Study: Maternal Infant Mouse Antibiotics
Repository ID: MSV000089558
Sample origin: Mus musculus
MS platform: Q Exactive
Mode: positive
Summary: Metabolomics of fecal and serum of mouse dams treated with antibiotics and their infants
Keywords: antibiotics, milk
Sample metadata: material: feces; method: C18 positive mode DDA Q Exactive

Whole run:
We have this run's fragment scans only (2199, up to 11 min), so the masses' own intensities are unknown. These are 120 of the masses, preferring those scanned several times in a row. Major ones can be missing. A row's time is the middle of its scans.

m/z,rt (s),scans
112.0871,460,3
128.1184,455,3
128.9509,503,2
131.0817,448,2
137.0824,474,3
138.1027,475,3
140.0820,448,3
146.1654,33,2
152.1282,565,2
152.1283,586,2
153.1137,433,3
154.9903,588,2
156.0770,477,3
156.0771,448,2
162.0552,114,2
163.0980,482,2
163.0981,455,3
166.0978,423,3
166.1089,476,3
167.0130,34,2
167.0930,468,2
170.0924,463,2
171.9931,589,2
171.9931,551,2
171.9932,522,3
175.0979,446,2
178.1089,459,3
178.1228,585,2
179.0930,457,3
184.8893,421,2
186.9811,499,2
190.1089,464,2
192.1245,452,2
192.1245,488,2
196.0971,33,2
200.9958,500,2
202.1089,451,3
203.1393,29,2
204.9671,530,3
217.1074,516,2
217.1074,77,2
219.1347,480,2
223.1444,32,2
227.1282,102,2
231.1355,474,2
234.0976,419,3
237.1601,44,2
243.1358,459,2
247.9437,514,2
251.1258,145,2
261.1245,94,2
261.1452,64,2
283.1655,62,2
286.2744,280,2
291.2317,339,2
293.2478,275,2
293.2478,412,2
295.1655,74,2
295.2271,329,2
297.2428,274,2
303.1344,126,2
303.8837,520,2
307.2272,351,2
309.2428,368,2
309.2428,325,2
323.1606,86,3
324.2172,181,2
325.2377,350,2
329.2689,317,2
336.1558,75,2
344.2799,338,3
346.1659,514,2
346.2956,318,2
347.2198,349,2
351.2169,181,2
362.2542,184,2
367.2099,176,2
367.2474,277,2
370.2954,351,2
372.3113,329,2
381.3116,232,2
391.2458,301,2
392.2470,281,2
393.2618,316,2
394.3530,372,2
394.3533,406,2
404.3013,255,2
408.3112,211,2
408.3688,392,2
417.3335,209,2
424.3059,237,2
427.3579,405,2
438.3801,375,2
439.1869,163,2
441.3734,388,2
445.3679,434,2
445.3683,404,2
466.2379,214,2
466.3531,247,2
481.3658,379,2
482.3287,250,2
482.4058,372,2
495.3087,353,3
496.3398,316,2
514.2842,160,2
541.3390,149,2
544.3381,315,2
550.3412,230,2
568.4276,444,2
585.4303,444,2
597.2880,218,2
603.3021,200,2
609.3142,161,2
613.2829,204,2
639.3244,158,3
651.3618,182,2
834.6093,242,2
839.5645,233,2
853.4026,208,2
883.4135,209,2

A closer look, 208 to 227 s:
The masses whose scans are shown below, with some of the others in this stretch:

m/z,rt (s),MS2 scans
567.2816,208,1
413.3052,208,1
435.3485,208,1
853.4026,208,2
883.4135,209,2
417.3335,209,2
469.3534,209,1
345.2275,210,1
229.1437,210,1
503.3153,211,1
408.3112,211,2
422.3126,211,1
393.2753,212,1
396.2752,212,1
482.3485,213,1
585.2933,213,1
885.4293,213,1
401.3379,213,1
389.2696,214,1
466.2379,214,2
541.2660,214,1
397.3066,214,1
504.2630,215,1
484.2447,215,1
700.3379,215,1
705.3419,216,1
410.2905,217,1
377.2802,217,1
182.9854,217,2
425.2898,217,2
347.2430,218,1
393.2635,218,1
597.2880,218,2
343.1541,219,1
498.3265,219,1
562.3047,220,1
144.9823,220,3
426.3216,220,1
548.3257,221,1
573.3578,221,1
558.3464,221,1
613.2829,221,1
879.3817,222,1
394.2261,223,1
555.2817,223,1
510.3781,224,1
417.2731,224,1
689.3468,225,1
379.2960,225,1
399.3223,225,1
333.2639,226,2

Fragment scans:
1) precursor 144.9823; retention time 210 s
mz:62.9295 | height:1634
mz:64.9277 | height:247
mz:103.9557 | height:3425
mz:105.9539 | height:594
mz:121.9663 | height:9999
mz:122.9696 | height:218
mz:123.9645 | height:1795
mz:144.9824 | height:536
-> Likely inorganic or metal-containing ion. (p = 0.80)

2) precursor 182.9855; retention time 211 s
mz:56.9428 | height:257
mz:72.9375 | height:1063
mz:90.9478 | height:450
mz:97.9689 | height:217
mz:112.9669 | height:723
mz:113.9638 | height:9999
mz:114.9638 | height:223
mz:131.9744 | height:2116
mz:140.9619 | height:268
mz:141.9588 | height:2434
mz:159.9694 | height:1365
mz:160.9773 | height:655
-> Likely inorganic or metal-containing ion. (p = 0.80)

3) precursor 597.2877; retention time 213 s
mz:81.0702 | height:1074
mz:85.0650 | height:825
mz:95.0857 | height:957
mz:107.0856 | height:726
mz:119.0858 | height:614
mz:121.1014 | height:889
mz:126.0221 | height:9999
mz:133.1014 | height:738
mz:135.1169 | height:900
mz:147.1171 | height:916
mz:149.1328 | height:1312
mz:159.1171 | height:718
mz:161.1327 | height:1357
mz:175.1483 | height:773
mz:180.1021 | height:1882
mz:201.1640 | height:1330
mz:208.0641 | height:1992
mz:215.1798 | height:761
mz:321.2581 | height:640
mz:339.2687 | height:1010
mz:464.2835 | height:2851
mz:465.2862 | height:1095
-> Assigned product ions: 208.0641 C7H14NO4S+, 180.1021 C10H14NO2+, 161.1327 C12H17+, 126.0221 C2H8NO3S+. [M+NH4]+ of C26H45NO9S2; probably Taurochenodeoxycholic acid 3-sulfate, CC(CCC(=O)NCCS(=O)(=O)O)C1CCC2C3C(O)CC4CC(OS(=O)(=O)O)CCC4(C)C3CCC12C or a near isomer. (p = 0.87). Likely class: Steroids and steroid derivatives.
Ranked candidates for C26H45NO9S2 [M+NH4]+: Taurochenodeoxycholic acid 3-sulfate, CC(CCC(=O)NCCS(=O)(=O)O)C1CCC2C3C(O)CC4CC(OS(=O)(=O)O)CCC4(C)C3CCC12C 0.37; Taurochenodeoxycholic acid 7-sulfate, CC(CCC(=O)NCCS(=O)(=O)O)C1CCC2C3C(OS(=O)(=O)O)CC4CC(O)CCC4(C)C3CCC12C 0.12; taurodeoxycholic acid 3-sulfate, CC(CCC(=O)NCCS(=O)(=O)O)C1CCC2C3CCC4CC(OS(=O)(=O)O)CCC4(C)C3CC(O)C12C 0.09; other 0.42

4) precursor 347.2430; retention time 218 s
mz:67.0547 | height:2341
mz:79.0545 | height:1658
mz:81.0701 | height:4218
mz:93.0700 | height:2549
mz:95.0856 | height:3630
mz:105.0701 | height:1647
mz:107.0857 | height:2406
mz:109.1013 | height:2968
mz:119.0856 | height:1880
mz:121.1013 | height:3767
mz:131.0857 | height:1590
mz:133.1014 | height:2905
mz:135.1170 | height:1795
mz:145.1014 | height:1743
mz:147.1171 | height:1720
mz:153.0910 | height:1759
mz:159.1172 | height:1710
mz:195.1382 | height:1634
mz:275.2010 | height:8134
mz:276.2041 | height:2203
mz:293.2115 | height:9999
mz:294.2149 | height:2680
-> Neutral losses: 3 H2O to 293.2115. Likely formula C18H34O6 ([M+H]+, ion C18H35O6+). (p = 0.98)

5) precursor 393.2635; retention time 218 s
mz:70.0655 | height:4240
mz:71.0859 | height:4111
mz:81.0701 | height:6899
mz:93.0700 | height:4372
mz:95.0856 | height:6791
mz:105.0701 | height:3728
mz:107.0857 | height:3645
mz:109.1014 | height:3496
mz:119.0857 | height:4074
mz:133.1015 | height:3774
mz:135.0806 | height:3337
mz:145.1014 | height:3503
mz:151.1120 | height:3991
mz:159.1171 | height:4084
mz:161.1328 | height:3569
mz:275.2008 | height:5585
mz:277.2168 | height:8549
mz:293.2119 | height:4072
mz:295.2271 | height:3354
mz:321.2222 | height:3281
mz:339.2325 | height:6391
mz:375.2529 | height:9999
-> Neutral losses: H2O to 375.2529, 3 H2O to 339.2325. Small ions: 95.0856 C7H11+, 93.0700 C7H9+, 81.0701 C6H9+, 71.0859 C5H11+, 70.0655 C4H8N+.

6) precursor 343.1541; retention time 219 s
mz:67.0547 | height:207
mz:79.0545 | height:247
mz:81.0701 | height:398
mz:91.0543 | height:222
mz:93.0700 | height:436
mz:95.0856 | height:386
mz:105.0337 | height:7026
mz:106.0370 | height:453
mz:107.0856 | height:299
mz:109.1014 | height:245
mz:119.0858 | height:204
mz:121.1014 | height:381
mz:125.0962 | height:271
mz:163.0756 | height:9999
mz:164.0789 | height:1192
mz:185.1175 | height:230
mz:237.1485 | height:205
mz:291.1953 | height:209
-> Tentatively Di(propylene glycol) dibenzoate, CC(COCC(C)OC(=O)c1ccccc1)OC(=O)c1ccccc1 (C20H22O5, [M+H]+). (p = 0.59).
Ranked candidates for C20H22O5 [M+H]+: Di(propylene glycol) dibenzoate, CC(COCC(C)OC(=O)c1ccccc1)OC(=O)c1ccccc1 0.59; 2-(2-benzoyloxypropoxy)propyl benzoate, CC(COC(=O)c1ccccc1)OCC(C)OC(=O)c1ccccc1 0.11; 3-(3-benzoyloxypropoxy)propyl benzoate, O=C(OCCCOCCCOC(=O)c1ccccc1)c1ccccc1 0.10; 2-(1-benzoyloxypropan-2-yloxy)propyl benzoate, CC(COC(=O)c1ccccc1)OC(C)COC(=O)c1ccccc1 0.09; other 0.11

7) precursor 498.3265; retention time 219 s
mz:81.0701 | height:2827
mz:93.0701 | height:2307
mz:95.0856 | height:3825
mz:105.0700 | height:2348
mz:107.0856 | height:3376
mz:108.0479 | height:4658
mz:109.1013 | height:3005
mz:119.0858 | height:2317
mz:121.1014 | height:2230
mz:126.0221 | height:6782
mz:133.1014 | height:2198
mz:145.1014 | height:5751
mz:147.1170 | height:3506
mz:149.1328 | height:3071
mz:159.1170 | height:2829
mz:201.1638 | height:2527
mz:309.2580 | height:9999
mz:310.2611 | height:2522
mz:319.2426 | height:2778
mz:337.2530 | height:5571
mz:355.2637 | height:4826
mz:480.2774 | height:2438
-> Composition C27H48NO5S+; not identified further. This scan alone may not settle the call. (p = 0.91)

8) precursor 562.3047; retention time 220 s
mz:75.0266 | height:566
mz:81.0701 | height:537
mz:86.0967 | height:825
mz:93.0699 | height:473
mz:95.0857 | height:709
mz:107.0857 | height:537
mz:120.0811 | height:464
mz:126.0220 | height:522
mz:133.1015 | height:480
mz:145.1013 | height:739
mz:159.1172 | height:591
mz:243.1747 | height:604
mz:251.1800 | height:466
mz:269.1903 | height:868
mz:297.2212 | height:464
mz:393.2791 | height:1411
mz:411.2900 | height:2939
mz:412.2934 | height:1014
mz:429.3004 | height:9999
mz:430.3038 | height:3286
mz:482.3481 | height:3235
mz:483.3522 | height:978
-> Neutral losses: SO3 to 482.3481. Assigned product ions: 482.3481 C27H48NO6+, 269.1903 C19H25O+, 145.1013 C11H13+, 95.0857 C7H11+. Ion formula probably C27H48NO9S+.

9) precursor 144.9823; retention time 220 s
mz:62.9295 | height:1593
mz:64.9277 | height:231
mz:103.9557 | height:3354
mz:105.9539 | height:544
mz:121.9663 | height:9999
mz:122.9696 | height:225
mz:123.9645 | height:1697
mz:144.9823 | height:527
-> Likely inorganic or metal-containing ion. (p = 0.80)

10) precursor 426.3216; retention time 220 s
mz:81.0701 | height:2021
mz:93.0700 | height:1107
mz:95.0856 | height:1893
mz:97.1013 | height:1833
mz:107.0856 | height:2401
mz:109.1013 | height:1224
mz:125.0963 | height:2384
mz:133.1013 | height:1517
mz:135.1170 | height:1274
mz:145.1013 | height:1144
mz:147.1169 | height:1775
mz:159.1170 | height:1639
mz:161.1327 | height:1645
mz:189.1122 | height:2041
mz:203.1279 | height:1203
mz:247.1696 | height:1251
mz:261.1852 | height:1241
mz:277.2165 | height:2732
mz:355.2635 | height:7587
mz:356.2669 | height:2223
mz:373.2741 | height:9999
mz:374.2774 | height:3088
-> Assigned ions: 373.2741 C24H37O3+, 355.2635 C24H35O2+, 277.2165 C18H29O2+, 189.1122 C9H17O4+, 125.0963 C8H13O+, 107.0856 C8H11+. Likely formula C24H40O5 ([M+NH4]+, ion C24H44NO5+). (p = 0.99). Likely class: Steroids and steroid derivatives.
Ranked candidates for C24H40O5 [M+NH4]+: 3alpha,11beta,12beta-Trihydroxy-5beta-cholan-24-oic Acid, CC(CCC(=O)O)C1CCC2C3CCC4CC(O)CCC4(C)C3C(O)C(O)C12C 0.06; cholic acid, CC(CCC(=O)O)C1CCC2C3C(O)CC4CC(O)CCC4(C)C3CC(O)C12C 0.05; 6a,12a-Dihydroxylithocholic acid, CC(CCC(=O)O)C1CCC2C3CC(O)C4CC(O)CCC4(C)C3CC(O)C12C 0.04; 3a,4b,12a-Trihydroxy-5b-cholanoic acid, CC(CCC(=O)O)C1CCC2C3CCC4C(O)C(O)CCC4(C)C3CC(O)C12C 0.04; CC(CCC(=O)O)C1CCC2C3C(O)CC4CC(O)CCC4(C)C3C(O)CC12C 0.04; other 0.77

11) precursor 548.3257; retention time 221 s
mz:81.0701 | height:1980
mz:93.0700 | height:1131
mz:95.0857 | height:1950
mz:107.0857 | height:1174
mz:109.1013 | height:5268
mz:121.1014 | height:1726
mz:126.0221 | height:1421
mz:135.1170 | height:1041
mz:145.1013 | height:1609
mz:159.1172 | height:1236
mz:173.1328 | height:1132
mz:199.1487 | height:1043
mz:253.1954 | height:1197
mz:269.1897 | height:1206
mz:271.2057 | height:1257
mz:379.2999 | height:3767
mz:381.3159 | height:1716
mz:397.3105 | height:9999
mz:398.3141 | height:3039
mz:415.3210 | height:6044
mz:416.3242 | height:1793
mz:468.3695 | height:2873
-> Neutral losses: SO3 to 468.3695. Ion formula probably C27H50NO8S+. (p = 0.64)

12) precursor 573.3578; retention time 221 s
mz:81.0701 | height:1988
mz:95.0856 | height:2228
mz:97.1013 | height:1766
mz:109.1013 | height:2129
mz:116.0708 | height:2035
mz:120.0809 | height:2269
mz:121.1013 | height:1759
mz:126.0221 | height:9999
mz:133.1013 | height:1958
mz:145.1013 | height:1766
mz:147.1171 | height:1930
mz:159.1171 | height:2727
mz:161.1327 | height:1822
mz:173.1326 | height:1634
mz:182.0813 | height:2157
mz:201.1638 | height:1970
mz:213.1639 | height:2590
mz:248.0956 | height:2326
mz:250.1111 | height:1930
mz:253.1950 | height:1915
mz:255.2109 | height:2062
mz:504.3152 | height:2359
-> Ion formula probably C29H53N2O7S+. (p = 0.50)

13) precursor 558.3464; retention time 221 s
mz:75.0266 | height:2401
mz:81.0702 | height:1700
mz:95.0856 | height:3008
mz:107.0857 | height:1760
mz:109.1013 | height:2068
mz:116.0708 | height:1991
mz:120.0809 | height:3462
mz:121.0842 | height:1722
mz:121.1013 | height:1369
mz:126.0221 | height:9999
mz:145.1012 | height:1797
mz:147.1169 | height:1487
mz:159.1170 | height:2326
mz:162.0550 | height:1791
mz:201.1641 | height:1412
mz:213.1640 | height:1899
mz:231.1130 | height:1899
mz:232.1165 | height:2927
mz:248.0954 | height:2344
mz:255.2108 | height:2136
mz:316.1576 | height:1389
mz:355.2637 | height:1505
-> Tentatively CC(CCCC(C)C1CCC2C3C(O)CC4CC(O)CC(O)C4(C)C3CCC12C)C(=O)NCCS(=O)(=O)O or a related isomer (C29H51NO7S, [M+H]+). (p = 0.50)

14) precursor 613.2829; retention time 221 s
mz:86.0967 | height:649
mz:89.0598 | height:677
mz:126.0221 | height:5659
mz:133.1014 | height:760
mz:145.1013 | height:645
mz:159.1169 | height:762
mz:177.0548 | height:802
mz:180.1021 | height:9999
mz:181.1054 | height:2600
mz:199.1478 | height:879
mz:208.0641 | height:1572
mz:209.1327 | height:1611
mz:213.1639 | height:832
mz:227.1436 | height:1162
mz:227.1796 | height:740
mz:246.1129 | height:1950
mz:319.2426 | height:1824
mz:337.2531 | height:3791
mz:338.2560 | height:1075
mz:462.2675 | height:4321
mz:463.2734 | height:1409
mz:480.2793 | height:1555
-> Assigned ions: 246.1129 C14H16NO3+, 180.1021 C10H14NO2+, 126.0221 C2H8NO3S+. Tentatively 3-Sulfocholyltaurine, CC(CCC(=O)NCCS(=O)(=O)O)C1CCC2C3C(O)CC4CC(OS(=O)(=O)O)CCC4(C)C3CC(O)C12C or a related isomer (C26H45NO10S2, [M+NH4]+). (p = 0.51).
Ranked candidates for C26H45NO10S2 [M+NH4]+: 3-Sulfocholyltaurine, CC(CCC(=O)NCCS(=O)(=O)O)C1CCC2C3C(O)CC4CC(OS(=O)(=O)O)CCC4(C)C3CC(O)C12C 0.13; CC(CCC(=O)NCCS(=O)(=O)O)C1CCC2C3C(OS(=O)(=O)O)CC4CC(O)CCC4(C)C3CC(O)C12C 0.06; CC(CCC(=O)NCCS(=O)(=O)O)C1CCC2C3C(OS(=O)(=O)O)C(O)C4CC(O)CCC4(C)C3CCC12C 0.04; other 0.77

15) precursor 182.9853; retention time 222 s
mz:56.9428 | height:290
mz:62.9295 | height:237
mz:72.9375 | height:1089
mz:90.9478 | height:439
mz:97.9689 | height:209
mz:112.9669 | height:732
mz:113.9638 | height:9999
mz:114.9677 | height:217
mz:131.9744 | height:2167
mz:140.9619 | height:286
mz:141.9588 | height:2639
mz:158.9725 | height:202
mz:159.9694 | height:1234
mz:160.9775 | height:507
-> Likely inorganic or metal-containing ion. (p = 0.80)

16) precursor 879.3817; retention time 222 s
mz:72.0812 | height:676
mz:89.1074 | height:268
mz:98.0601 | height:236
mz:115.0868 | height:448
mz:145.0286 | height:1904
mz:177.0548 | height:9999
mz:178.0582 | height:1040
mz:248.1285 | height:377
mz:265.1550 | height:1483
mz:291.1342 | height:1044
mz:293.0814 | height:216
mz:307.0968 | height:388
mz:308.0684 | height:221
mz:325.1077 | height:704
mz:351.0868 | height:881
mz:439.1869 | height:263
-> Ion formula probably C48H55N4O12+. (p = 0.89)

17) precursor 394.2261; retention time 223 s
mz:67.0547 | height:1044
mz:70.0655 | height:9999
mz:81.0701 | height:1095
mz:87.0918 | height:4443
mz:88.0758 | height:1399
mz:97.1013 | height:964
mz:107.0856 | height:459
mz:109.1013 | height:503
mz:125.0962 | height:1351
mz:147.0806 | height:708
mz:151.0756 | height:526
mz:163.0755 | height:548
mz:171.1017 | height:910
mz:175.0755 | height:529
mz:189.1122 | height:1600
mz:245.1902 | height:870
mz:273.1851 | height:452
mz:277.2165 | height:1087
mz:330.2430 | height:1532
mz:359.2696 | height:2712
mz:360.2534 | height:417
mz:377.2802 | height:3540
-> Composition C18H36NO6S+; not identified further. This scan alone may not settle the call. (p = 0.95)

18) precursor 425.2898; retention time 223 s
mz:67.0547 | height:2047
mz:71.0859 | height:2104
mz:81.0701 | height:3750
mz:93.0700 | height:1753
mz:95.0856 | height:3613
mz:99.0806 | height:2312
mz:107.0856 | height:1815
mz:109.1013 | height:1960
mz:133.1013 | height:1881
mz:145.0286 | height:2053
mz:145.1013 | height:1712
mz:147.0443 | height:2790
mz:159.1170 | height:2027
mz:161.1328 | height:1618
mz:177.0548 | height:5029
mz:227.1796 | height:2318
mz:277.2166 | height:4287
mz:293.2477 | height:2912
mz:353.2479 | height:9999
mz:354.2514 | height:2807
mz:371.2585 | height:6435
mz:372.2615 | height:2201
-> Neutral losses: 3 H2O to 371.2585, C5H8O4 to 293.2477. Ion formula probably C24H41O6+. (p = 0.88)

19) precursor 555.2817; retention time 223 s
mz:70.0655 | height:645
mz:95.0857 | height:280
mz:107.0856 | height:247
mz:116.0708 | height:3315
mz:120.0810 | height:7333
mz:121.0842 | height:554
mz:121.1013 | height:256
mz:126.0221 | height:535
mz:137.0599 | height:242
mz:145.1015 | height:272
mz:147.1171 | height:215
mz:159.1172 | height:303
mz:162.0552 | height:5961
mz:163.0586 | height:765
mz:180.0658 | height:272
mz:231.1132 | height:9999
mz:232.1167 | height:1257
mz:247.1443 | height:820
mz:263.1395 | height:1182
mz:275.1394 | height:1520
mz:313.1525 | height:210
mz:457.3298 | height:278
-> Ion formula probably C29H39N4O7+. (p = 0.87)

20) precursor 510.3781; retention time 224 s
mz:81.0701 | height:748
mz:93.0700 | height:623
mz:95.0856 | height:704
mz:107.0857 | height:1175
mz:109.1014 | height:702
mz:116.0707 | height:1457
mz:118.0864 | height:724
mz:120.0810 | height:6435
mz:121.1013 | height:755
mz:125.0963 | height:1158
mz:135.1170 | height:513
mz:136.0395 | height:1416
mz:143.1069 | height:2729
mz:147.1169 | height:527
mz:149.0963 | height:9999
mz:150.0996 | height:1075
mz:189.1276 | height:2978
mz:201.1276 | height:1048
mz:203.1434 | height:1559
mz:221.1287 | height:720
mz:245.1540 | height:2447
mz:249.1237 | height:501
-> Ion formula probably C29H52NO6+. (p = 0.78)

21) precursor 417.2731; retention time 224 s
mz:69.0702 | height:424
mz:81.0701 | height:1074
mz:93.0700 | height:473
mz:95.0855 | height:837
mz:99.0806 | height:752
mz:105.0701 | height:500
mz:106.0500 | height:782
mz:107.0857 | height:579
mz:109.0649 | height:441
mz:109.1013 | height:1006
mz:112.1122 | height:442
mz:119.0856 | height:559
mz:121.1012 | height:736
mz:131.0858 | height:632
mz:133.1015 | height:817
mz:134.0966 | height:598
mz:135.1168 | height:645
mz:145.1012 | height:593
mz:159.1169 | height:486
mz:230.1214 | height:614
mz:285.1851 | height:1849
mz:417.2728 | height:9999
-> Ion formula probably C22H38N2NaO4+. Another ion of the same compound would help confirm this. (p = 0.74)

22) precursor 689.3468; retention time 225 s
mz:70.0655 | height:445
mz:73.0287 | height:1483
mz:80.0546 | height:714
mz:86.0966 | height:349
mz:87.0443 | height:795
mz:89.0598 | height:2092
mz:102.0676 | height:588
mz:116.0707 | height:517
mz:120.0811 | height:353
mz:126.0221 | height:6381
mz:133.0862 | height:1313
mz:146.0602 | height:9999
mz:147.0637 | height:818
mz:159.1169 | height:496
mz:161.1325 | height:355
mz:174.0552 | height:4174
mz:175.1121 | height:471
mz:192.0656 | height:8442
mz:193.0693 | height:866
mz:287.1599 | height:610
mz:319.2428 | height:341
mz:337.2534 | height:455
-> Small ions: 133.0862 C6H13O3+, 116.0707 C5H10NO2+, 89.0598 C4H9O2+, 87.0443 C4H7O2+, 73.0287 C3H5O2+.

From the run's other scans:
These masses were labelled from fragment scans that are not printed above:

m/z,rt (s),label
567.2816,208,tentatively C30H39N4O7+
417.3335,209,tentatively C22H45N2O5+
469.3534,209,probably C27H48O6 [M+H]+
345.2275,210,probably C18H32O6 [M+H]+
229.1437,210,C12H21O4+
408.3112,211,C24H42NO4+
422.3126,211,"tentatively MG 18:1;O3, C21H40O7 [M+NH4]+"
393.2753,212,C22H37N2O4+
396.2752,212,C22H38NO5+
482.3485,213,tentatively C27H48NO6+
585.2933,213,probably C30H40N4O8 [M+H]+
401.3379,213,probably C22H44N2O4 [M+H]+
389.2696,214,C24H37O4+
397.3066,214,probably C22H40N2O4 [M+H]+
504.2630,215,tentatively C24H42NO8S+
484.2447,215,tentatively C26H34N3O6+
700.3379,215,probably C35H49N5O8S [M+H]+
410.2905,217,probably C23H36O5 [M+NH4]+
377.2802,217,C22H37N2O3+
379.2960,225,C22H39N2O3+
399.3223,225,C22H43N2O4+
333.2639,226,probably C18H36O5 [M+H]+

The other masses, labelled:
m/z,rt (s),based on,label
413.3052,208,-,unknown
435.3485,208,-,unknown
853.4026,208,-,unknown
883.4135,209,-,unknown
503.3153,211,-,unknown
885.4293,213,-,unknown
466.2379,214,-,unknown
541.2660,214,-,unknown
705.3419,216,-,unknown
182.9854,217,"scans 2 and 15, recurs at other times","probably an inorganic or metal-containing ion (perhaps background, or a peak's tail)"
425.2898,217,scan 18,tentatively C24H41O6+
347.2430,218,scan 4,probably C18H34O6 [M+H]+
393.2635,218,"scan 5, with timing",probably [M+H]+ of the molecule that gives 410.2905 (C23H36O5)
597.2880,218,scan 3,"likely Taurochenodeoxycholic acid 3-sulfate or an isomer, C26H45NO9S2 [M+NH4]+"
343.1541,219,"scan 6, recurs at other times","tentatively Di(propylene glycol) dibenzoate, C20H22O5 [M+H]+, usually a lab contaminant (perhaps background, or a peak's tail)"
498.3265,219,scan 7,probably C27H48NO5S+
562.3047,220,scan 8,tentatively C27H48NO9S+
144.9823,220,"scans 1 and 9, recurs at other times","probably an inorganic or metal-containing ion (perhaps background, or a peak's tail)"
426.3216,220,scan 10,probably C24H40O5 [M+NH4]+
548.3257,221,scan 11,tentatively C27H50NO8S+
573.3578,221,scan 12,tentatively C29H53N2O7S+
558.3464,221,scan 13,"tentatively CC(CCCC(C)C1CCC2C3C(O)CC4CC(O)CC(O)C4(C)C3CCC12C)C(=O)NCCS(=O)(=O)O or an isomer, C29H51NO7S [M+H]+"
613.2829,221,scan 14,"tentatively 3-Sulfocholyltaurine or an isomer, C26H45NO10S2 [M+NH4]+"
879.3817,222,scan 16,tentatively C48H55N4O12+
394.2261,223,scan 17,probably C18H36NO6S+
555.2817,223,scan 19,tentatively C29H39N4O7+
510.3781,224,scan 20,tentatively C29H52NO6+
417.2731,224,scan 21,tentatively C22H38N2NaO4+
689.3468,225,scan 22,unknown

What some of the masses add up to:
- At 217 s, 2 masses probably come from one molecule, C23H36O5: 410.2905 [M+NH4]+ and 393.2635 [M+H]+.